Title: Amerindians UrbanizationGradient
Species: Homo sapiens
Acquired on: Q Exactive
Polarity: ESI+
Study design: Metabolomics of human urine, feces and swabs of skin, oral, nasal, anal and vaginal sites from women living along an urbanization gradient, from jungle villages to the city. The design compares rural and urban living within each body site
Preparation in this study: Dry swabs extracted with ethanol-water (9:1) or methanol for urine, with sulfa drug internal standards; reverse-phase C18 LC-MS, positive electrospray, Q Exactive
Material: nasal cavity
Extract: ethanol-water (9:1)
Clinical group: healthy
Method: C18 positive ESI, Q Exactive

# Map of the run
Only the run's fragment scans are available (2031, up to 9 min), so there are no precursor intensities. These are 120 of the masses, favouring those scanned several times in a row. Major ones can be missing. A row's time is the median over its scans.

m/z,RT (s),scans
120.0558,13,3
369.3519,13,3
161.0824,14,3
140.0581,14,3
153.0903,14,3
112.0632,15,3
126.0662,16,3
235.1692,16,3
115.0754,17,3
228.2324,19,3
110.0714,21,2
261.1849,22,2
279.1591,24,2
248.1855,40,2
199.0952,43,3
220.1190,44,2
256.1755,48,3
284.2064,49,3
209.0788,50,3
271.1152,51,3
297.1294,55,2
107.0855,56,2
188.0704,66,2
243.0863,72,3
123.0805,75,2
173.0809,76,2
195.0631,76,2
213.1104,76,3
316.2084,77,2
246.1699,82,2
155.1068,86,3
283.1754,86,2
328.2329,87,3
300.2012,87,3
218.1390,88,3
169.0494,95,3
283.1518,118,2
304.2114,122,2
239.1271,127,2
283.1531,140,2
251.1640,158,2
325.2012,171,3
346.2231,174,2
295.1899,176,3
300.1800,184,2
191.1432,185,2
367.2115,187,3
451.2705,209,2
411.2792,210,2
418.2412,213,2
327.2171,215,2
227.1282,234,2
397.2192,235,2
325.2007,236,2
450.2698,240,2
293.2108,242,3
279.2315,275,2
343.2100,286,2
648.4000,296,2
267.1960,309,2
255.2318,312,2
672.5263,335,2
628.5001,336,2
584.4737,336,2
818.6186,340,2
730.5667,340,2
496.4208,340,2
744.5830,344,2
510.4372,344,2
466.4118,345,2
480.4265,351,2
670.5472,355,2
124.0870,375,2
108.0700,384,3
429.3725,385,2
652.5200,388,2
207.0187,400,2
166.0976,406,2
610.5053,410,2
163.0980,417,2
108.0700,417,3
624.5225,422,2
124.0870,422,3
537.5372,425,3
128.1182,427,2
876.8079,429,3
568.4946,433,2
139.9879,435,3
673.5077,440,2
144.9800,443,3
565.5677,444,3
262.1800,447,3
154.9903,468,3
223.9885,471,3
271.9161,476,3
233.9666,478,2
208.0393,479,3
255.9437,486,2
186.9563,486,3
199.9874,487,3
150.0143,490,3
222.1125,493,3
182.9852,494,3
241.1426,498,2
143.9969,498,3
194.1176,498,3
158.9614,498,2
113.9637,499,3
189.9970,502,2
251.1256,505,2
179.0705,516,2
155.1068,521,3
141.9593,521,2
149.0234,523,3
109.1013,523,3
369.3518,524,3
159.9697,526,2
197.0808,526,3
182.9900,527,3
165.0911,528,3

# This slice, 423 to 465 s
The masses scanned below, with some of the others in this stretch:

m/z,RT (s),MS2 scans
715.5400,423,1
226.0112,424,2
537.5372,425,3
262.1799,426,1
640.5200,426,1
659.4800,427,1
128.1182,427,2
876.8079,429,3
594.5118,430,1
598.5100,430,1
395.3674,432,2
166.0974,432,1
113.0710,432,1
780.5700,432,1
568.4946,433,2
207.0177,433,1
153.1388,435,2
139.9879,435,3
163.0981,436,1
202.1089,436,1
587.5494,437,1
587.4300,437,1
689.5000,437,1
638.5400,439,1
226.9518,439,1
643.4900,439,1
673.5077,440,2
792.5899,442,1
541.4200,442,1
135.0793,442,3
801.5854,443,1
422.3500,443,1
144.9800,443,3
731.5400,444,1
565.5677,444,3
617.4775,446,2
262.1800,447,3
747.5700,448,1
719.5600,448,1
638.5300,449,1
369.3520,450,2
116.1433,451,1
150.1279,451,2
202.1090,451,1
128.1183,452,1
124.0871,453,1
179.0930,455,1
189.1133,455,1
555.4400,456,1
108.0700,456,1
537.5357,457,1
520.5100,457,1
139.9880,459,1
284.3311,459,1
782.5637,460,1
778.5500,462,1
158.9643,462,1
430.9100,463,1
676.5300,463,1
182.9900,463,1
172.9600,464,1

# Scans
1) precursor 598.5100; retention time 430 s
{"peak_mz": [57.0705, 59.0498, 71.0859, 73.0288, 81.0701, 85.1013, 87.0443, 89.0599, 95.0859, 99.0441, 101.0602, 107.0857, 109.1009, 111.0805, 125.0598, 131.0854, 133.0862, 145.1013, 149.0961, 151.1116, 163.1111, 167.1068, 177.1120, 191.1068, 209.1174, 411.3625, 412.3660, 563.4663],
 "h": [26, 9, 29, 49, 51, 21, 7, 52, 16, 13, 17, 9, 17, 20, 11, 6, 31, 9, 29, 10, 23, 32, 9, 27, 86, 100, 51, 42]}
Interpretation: Fragments with one fitting formula: 145.1013 C11H13+, 133.0862 C6H13O3+, 131.0854 C10H11+, 125.0598 C7H9O2+, 111.0805 C7H11O+, 109.1009 C8H13+, 107.0857 C8H11+, 101.0602 C5H9O2+, 95.0859 C7H11+, 89.0599 C4H9O2+, 87.0443 C4H7O2+, 85.1013 C6H13+, 81.0701 C6H9+, 73.0288 C3H5O2+, 71.0859 C5H11+, 59.0498 C3H7O+, 57.0705 C4H9+. Commonly read as 133.0862 (polyethylene glycol unit), 89.0599 (polyethylene glycol unit), though other structures fit. No formula scored well. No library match.

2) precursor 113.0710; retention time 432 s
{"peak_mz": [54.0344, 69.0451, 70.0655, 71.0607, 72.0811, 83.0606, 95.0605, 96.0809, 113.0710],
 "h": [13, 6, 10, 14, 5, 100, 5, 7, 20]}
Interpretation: Likely formula C5H8N2O ([M+H]+, ion C5H9N2O+).
Fragment ions: 54.0344: C3H4N+ (loss of C2H5NO); 69.0451: C3H5N2+ (loss of C2H4O); 70.0655: C4H8N+ (loss of HNCO); 71.0607: C3H7N2+ (loss of C2H2O); 83.0606: C4H7N2+ (loss of CH2O); 95.0605: C5H7N2+ (loss of H2O); 113.0710: C5H9N2O+ (precursor)

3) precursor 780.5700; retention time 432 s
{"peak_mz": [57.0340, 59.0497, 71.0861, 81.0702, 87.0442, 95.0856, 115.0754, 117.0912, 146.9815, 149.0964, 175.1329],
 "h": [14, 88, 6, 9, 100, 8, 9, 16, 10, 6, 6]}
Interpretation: Fragments with one fitting formula: 149.0964 C10H13O+, 117.0912 C6H13O2+, 115.0754 C6H11O2+, 95.0856 C7H11+, 87.0442 C4H7O2+, 81.0702 C6H9+, 71.0861 C5H11+, 59.0497 C3H7O+, 57.0340 C3H5O+. No formula scored well. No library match.

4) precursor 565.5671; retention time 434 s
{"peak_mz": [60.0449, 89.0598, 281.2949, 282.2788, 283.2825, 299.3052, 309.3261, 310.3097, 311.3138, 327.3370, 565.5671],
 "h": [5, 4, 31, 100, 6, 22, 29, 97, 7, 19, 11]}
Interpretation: Likely N-[2-(hexadecanoylamino)ethyl]octadecanamide, CCCCCCCCCCCCCCCCCC(=O)NCCNC(=O)CCCCCCCCCCCCCCC or a close isomer (C36H72N2O2, [M+H]+).
Fragment ions: 60.0449: C2H6NO+; 281.2949: C18H37N2+; 282.2788: C18H36NO+; 299.3052: C18H39N2O+; 309.3261: C20H41N2+; 310.3097: C20H40NO+; 327.3370: C20H43N2O+; 565.5671: C36H73N2O2+ (precursor)

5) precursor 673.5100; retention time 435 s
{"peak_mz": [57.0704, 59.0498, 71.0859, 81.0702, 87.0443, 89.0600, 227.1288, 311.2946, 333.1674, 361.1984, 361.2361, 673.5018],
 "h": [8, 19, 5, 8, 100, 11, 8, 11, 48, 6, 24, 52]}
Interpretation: Fragments with one fitting formula: 89.0600 C4H9O2+, 87.0443 C4H7O2+, 81.0702 C6H9+, 59.0498 C3H7O+, 57.0704 C4H9+. No formula scored well. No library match.

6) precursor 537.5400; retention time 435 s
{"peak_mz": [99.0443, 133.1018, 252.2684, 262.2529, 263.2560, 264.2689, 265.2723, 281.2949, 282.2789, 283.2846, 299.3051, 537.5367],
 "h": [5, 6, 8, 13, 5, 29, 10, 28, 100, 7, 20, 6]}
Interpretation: Fragments with one fitting formula: 133.1018 C10H13+, 99.0443 C5H7O2+. No formula scored well. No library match.

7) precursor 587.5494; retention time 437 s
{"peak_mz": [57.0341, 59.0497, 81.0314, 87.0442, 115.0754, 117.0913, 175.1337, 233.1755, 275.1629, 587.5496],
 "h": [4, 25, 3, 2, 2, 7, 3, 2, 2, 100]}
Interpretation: Tentatively N-[2-(hexadecanoylamino)ethyl]octadecanamide, CCCCCCCCCCCCCCCCCC(=O)NCCNC(=O)CCCCCCCCCCCCCCC or a related isomer (C36H72N2O2, [M+Na]+). This ion alone may not settle the call.
Fragment ions: 57.0341: C3H5O+; 59.0497: C3H7O+; 81.0314: C3H6NaO+; 87.0442: C4H7O2+; 115.0754: C6H11O2+; 117.0913: C6H13O2+; 587.5496: C36H72N2NaO2+ (precursor)

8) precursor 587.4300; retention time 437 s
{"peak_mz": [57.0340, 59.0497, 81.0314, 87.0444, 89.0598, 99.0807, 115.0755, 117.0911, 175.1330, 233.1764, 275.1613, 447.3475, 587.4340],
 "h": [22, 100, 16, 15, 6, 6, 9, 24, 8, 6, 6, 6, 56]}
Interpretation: Fragments with one fitting formula: 117.0911 C6H13O2+, 115.0755 C6H11O2+, 99.0807 C6H11O+, 89.0598 C4H9O2+, 87.0444 C4H7O2+, 59.0497 C3H7O+, 57.0340 C3H5O+. No formula scored well. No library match.

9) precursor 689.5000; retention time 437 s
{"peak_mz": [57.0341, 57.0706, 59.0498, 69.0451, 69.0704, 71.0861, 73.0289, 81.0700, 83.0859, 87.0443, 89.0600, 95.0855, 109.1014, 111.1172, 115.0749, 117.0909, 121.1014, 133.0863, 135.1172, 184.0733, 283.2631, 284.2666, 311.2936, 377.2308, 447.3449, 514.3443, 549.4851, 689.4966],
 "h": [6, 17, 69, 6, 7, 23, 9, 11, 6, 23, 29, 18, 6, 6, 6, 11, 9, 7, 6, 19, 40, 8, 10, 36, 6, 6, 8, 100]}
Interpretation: Fragments with one fitting formula: 135.1172 C10H15+, 133.0863 C6H13O3+, 111.1172 C8H15+, 109.1014 C8H13+, 95.0855 C7H11+, 89.0600 C4H9O2+, 87.0443 C4H7O2+, 83.0859 C6H11+, 81.0700 C6H9+, 73.0289 C3H5O2+, 71.0861 C5H11+, 69.0704 C5H9+, 69.0451 C3H5N2+, 59.0498 C3H7O+, 57.0706 C4H9+, 57.0341 C3H5O+. Commonly read as 89.0600 (polyethylene glycol unit), though other structures fit. No formula scored well. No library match.

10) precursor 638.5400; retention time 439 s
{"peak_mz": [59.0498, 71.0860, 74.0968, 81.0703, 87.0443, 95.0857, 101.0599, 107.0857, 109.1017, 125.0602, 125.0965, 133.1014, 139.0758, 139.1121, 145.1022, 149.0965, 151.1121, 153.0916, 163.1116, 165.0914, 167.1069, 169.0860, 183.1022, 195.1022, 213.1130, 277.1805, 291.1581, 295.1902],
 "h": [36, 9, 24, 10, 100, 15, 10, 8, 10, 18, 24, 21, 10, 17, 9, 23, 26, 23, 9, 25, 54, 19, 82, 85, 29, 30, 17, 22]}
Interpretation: Fragments with one fitting formula: 151.1121 C10H15O+, 149.0965 C10H13O+, 145.1022 C11H13+, 139.1121 C9H15O+, 133.1014 C10H13+, 125.0602 C7H9O2+, 109.1017 C8H13+, 107.0857 C8H11+, 101.0599 C5H9O2+, 95.0857 C7H11+, 87.0443 C4H7O2+, 81.0703 C6H9+, 74.0968 C4H12N+, 71.0860 C5H11+, 59.0498 C3H7O+. No formula scored well. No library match.

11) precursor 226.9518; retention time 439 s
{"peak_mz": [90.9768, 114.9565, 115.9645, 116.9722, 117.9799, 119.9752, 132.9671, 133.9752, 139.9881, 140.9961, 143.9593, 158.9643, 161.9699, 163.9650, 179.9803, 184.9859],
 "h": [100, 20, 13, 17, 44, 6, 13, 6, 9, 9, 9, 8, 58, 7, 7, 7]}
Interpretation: Likely salt cluster ion.

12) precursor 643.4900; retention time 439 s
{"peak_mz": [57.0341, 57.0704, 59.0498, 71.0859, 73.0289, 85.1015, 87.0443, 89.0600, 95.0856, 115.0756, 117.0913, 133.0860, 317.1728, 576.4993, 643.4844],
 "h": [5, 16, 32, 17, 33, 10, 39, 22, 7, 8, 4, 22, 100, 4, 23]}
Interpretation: Fragments with one fitting formula: 133.0860 C6H13O3+, 115.0756 C6H11O2+, 95.0856 C7H11+, 89.0600 C4H9O2+, 87.0443 C4H7O2+, 85.1015 C6H13+, 73.0289 C3H5O2+, 71.0859 C5H11+, 59.0498 C3H7O+, 57.0704 C4H9+. Commonly read as 133.0860 (polyethylene glycol unit), 89.0600 (polyethylene glycol unit), though other structures fit. Candidate ion formulas, none certain: C35H67N2O8+ 0.42. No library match.

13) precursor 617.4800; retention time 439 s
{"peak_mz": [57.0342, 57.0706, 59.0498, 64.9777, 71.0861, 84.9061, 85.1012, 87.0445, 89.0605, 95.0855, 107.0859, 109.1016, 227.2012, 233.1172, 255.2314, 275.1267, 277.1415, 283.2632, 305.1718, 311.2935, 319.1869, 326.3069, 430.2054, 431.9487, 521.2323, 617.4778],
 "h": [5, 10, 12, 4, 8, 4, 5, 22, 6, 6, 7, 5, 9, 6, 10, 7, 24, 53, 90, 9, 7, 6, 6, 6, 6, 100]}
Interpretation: Fragments with one fitting formula: 109.1016 C8H13+, 107.0859 C8H11+, 95.0855 C7H11+, 89.0605 C4H9O2+, 87.0445 C4H7O2+, 85.1012 C6H13+, 71.0861 C5H11+, 59.0498 C3H7O+, 57.0706 C4H9+, 57.0342 C3H5O+. No formula scored well. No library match.

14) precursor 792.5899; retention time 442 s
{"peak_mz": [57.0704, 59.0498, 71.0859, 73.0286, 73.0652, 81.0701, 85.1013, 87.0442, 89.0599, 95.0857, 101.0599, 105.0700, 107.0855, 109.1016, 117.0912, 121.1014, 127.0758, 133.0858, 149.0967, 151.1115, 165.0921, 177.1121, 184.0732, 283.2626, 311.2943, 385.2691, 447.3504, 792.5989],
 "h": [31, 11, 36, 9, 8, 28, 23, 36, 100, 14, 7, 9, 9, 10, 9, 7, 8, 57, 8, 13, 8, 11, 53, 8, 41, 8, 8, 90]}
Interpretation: ether phosphatidylcholine; PC O-38:6; C46H82NO7P; [M+H]+.
Fragment ions: 57.0704: C4H9+; 59.0498: C3H7O+; 71.0859: C5H11+; 73.0286: C3H5O2+; 73.0652: C4H9O+; 81.0701: C6H9+; 85.1013: C6H13+; 87.0442: C4H7O2+; 95.0857: C7H11+; 101.0599: C5H9O2+; 105.0700: C8H9+; 107.0855: C8H11+; 109.1016: C8H13+; 117.0912: C6H13O2+; 127.0758: C7H11O2+; 149.0967: C10H13O+; 151.1115: C10H15O+; 165.0921: C10H13O2+; 184.0732: C5H15NO4P+; 283.2626: C18H35O2+; 311.2943: C20H39O2+; 792.5989: C46H83NO7P+ (precursor)

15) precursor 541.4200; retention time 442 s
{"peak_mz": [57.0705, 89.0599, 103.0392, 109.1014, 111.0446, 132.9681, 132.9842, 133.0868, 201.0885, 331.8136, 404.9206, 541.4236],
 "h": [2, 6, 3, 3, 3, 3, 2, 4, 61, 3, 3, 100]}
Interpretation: Fragments with one fitting formula: 133.0868 C6H13O3+, 109.1014 C8H13+, 89.0599 C4H9O2+. No formula scored well. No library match.

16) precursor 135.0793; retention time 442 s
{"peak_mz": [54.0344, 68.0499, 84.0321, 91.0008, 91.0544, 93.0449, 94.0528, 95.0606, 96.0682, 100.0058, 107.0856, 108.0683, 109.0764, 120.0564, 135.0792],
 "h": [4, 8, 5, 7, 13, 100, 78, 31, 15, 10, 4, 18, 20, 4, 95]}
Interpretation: Precursor loses HCN to 108.0683. Fragments with one fitting formula: 95.0606 C5H7N2+, 93.0449 C5H5N2+, 91.0544 C7H7+, 68.0499 C4H6N+. No formula scored well. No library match.

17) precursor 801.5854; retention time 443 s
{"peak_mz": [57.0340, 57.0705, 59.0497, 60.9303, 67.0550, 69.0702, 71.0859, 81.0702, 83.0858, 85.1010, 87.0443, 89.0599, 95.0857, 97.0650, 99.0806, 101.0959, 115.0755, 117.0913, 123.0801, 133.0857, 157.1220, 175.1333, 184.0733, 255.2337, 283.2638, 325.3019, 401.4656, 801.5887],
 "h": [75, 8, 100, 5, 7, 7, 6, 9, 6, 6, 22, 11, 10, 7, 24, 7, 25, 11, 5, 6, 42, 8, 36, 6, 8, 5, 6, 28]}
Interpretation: Fragments with one fitting formula: 117.0913 C6H13O2+, 115.0755 C6H11O2+, 99.0806 C6H11O+, 97.0650 C6H9O+, 95.0857 C7H11+, 89.0599 C4H9O2+, 87.0443 C4H7O2+, 85.1010 C6H13+, 83.0858 C6H11+, 81.0702 C6H9+, 71.0859 C5H11+, 69.0702 C5H9+, 67.0550 C5H7+, 59.0497 C3H7O+, 57.0705 C4H9+, 57.0340 C3H5O+. No formula scored well. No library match.

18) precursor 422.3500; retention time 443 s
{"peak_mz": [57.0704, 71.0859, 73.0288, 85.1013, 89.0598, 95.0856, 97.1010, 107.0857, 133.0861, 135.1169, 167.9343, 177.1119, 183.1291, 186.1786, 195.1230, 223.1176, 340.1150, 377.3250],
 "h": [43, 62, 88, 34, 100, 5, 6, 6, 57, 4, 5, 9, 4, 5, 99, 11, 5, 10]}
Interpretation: Likely formula C22H44O6 ([M+NH4]+, ion C22H48NO6+). Likely class: Carboxylic acids and derivatives.
Candidates for C22H44O6 [M+NH4]+, with the chance of each: CCCCCCCCCCCCCOCCOCCOCCOCCOC=O (in silico) (20%); not listed (80%)
Fragment ions: 57.0704: C4H9+; 71.0859: C5H11+; 73.0288: C3H5O2+; 85.1013: C6H13+; 95.0856: C7H11+; 97.1010: C7H13+; 107.0857: C8H11+; 135.1169: C10H15+; 195.1230: C8H19O5+; 223.1176: C9H19O6+; 377.3250: C21H45O5+ (loss of CH3NO)

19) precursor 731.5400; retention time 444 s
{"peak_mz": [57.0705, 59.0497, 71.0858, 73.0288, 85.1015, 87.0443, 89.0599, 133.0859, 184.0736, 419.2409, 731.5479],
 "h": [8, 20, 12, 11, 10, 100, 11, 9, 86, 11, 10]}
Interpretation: Ion formula probably C40H77NO8P+. The selected precursor is its M+1 isotope peak.

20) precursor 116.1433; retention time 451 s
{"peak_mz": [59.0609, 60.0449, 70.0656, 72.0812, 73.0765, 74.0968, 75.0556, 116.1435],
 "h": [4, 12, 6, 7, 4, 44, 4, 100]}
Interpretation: Likely formula C7H17N ([M+H]+, ion C7H18N+). Likely class: Organonitrogen compounds.
Fragment ions: 72.0812: C4H10N+ (loss of C3H8); 74.0968: C4H12N+ (loss of C3H6); 116.1435: C7H18N+ (precursor)

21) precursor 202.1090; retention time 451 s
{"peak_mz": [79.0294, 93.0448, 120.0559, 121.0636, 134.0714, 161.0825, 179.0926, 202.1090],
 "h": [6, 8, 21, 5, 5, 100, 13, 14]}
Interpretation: The ion is C10H12N5+.
Fragment ions: 79.0294: C4H3N2+; 93.0448: C5H5N2+; 120.0559: C6H6N3+ (loss of C4H6N2); 134.0714: C7H8N3+ (loss of C3H4N2); 161.0825: C8H9N4+ (loss of C2H3N); 202.1090: C10H12N5+ (precursor)

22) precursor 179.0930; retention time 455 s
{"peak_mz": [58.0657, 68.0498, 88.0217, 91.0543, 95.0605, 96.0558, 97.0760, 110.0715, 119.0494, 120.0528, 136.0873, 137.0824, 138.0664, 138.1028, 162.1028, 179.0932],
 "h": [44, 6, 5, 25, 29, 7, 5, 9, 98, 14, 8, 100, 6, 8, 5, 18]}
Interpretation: The ion is C8H11N4O+.
Fragment ions: 58.0657: C3H8N+; 68.0498: C4H6N+; 95.0605: C5H7N2+ (loss of C3H4N2O); 96.0558: C4H6N3+ (loss of C4H5NO); 97.0760: C5H9N2+ (loss of C3H2N2O); 110.0715: C5H8N3+ (loss of C3H3NO); 136.0873: C7H10N3+ (loss of HNCO); 137.0824: C6H9N4+ (loss of C2H2O); 138.0664: C6H8N3O+ (loss of C2H3N); 179.0932: C8H11N4O+ (precursor)

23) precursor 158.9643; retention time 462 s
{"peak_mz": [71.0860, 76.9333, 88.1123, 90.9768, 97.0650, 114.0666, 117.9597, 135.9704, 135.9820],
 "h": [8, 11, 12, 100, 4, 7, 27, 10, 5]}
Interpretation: Likely salt cluster ion.

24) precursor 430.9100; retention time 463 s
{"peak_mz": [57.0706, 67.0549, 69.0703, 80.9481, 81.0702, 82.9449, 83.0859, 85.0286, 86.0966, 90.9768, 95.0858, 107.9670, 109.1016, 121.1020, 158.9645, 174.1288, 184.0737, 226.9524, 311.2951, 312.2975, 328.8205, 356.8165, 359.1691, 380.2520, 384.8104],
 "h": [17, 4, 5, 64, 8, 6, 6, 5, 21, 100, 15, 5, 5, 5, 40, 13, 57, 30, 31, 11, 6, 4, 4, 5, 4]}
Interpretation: Fragments with one fitting formula: 174.1288 C12H16N+, 95.0858 C7H11+, 86.0966 C5H12N+, 83.0859 C6H11+, 81.0702 C6H9+, 57.0706 C4H9+. No formula scored well. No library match.

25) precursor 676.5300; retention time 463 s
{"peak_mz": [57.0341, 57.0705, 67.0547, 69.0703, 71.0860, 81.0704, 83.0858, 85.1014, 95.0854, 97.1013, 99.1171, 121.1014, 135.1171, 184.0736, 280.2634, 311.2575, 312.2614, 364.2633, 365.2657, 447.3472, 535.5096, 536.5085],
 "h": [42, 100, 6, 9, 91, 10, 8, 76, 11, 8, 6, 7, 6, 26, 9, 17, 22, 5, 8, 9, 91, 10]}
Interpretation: Ion formula probably C37H75NO7P+. This scan alone may not settle the call.
Fragment ions: 57.0341: C3H5O+; 57.0705: C4H9+; 67.0547: C5H7+; 69.0703: C5H9+; 71.0860: C5H11+; 81.0704: C6H9+; 83.0858: C6H11+; 85.1014: C6H13+; 95.0854: C7H11+; 97.1013: C7H13+; 99.1171: C7H15+; 135.1171: C10H15+; 184.0736: C5H15NO4P+; 280.2634: C18H34NO+; 311.2575: C19H35O3+; 535.5096: C35H67O3+

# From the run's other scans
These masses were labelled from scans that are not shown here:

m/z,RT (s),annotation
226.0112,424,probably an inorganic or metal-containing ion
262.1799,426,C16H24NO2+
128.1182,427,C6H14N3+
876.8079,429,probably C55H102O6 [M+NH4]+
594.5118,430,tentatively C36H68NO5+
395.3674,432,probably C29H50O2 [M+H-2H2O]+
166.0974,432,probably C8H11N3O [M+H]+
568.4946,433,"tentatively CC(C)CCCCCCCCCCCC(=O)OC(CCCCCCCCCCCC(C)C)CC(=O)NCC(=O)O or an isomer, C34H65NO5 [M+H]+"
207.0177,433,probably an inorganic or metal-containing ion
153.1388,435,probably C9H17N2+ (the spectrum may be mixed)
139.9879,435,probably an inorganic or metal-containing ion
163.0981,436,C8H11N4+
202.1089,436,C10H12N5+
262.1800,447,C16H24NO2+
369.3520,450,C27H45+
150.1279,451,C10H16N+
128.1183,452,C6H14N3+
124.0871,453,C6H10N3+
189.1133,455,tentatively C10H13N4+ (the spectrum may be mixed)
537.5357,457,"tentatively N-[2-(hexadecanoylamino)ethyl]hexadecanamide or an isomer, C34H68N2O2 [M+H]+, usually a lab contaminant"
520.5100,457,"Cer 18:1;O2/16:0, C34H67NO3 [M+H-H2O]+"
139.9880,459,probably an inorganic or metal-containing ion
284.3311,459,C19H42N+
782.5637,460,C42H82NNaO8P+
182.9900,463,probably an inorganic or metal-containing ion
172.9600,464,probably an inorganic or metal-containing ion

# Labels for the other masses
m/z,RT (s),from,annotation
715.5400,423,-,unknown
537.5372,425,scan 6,unknown
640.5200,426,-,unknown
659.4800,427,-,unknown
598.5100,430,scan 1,unknown
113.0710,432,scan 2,probably C5H8N2O [M+H]+
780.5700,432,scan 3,unknown
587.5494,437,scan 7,"tentatively N-[2-(hexadecanoylamino)ethyl]octadecanamide or an isomer, C36H72N2O2 [M+Na]+, usually a lab contaminant"
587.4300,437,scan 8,unknown
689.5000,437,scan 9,unknown
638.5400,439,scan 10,unknown
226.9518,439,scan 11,probably a salt cluster ion
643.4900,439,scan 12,unknown
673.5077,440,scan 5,unknown
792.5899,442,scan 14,"PC O-38:6, C46H82NO7P [M+H]+"
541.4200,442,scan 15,unknown
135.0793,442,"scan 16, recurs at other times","unknown (perhaps background, or a peak's tail)"
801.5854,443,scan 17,unknown
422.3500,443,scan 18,probably C22H44O6 [M+NH4]+
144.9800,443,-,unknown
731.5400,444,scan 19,perhaps an isotope peak of C40H77NO8P+
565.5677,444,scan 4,"likely N-[2-(hexadecanoylamino)ethyl]octadecanamide or an isomer, C36H72N2O2 [M+H]+, usually a lab contaminant"
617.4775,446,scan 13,unknown
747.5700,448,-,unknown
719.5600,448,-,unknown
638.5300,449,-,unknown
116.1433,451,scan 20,probably C7H17N [M+H]+
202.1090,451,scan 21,C10H12N5+
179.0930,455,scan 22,C8H11N4O+
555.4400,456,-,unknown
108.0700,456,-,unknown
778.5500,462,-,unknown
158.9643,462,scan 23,probably a salt cluster ion
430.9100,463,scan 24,unknown
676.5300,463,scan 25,tentatively C37H75NO7P+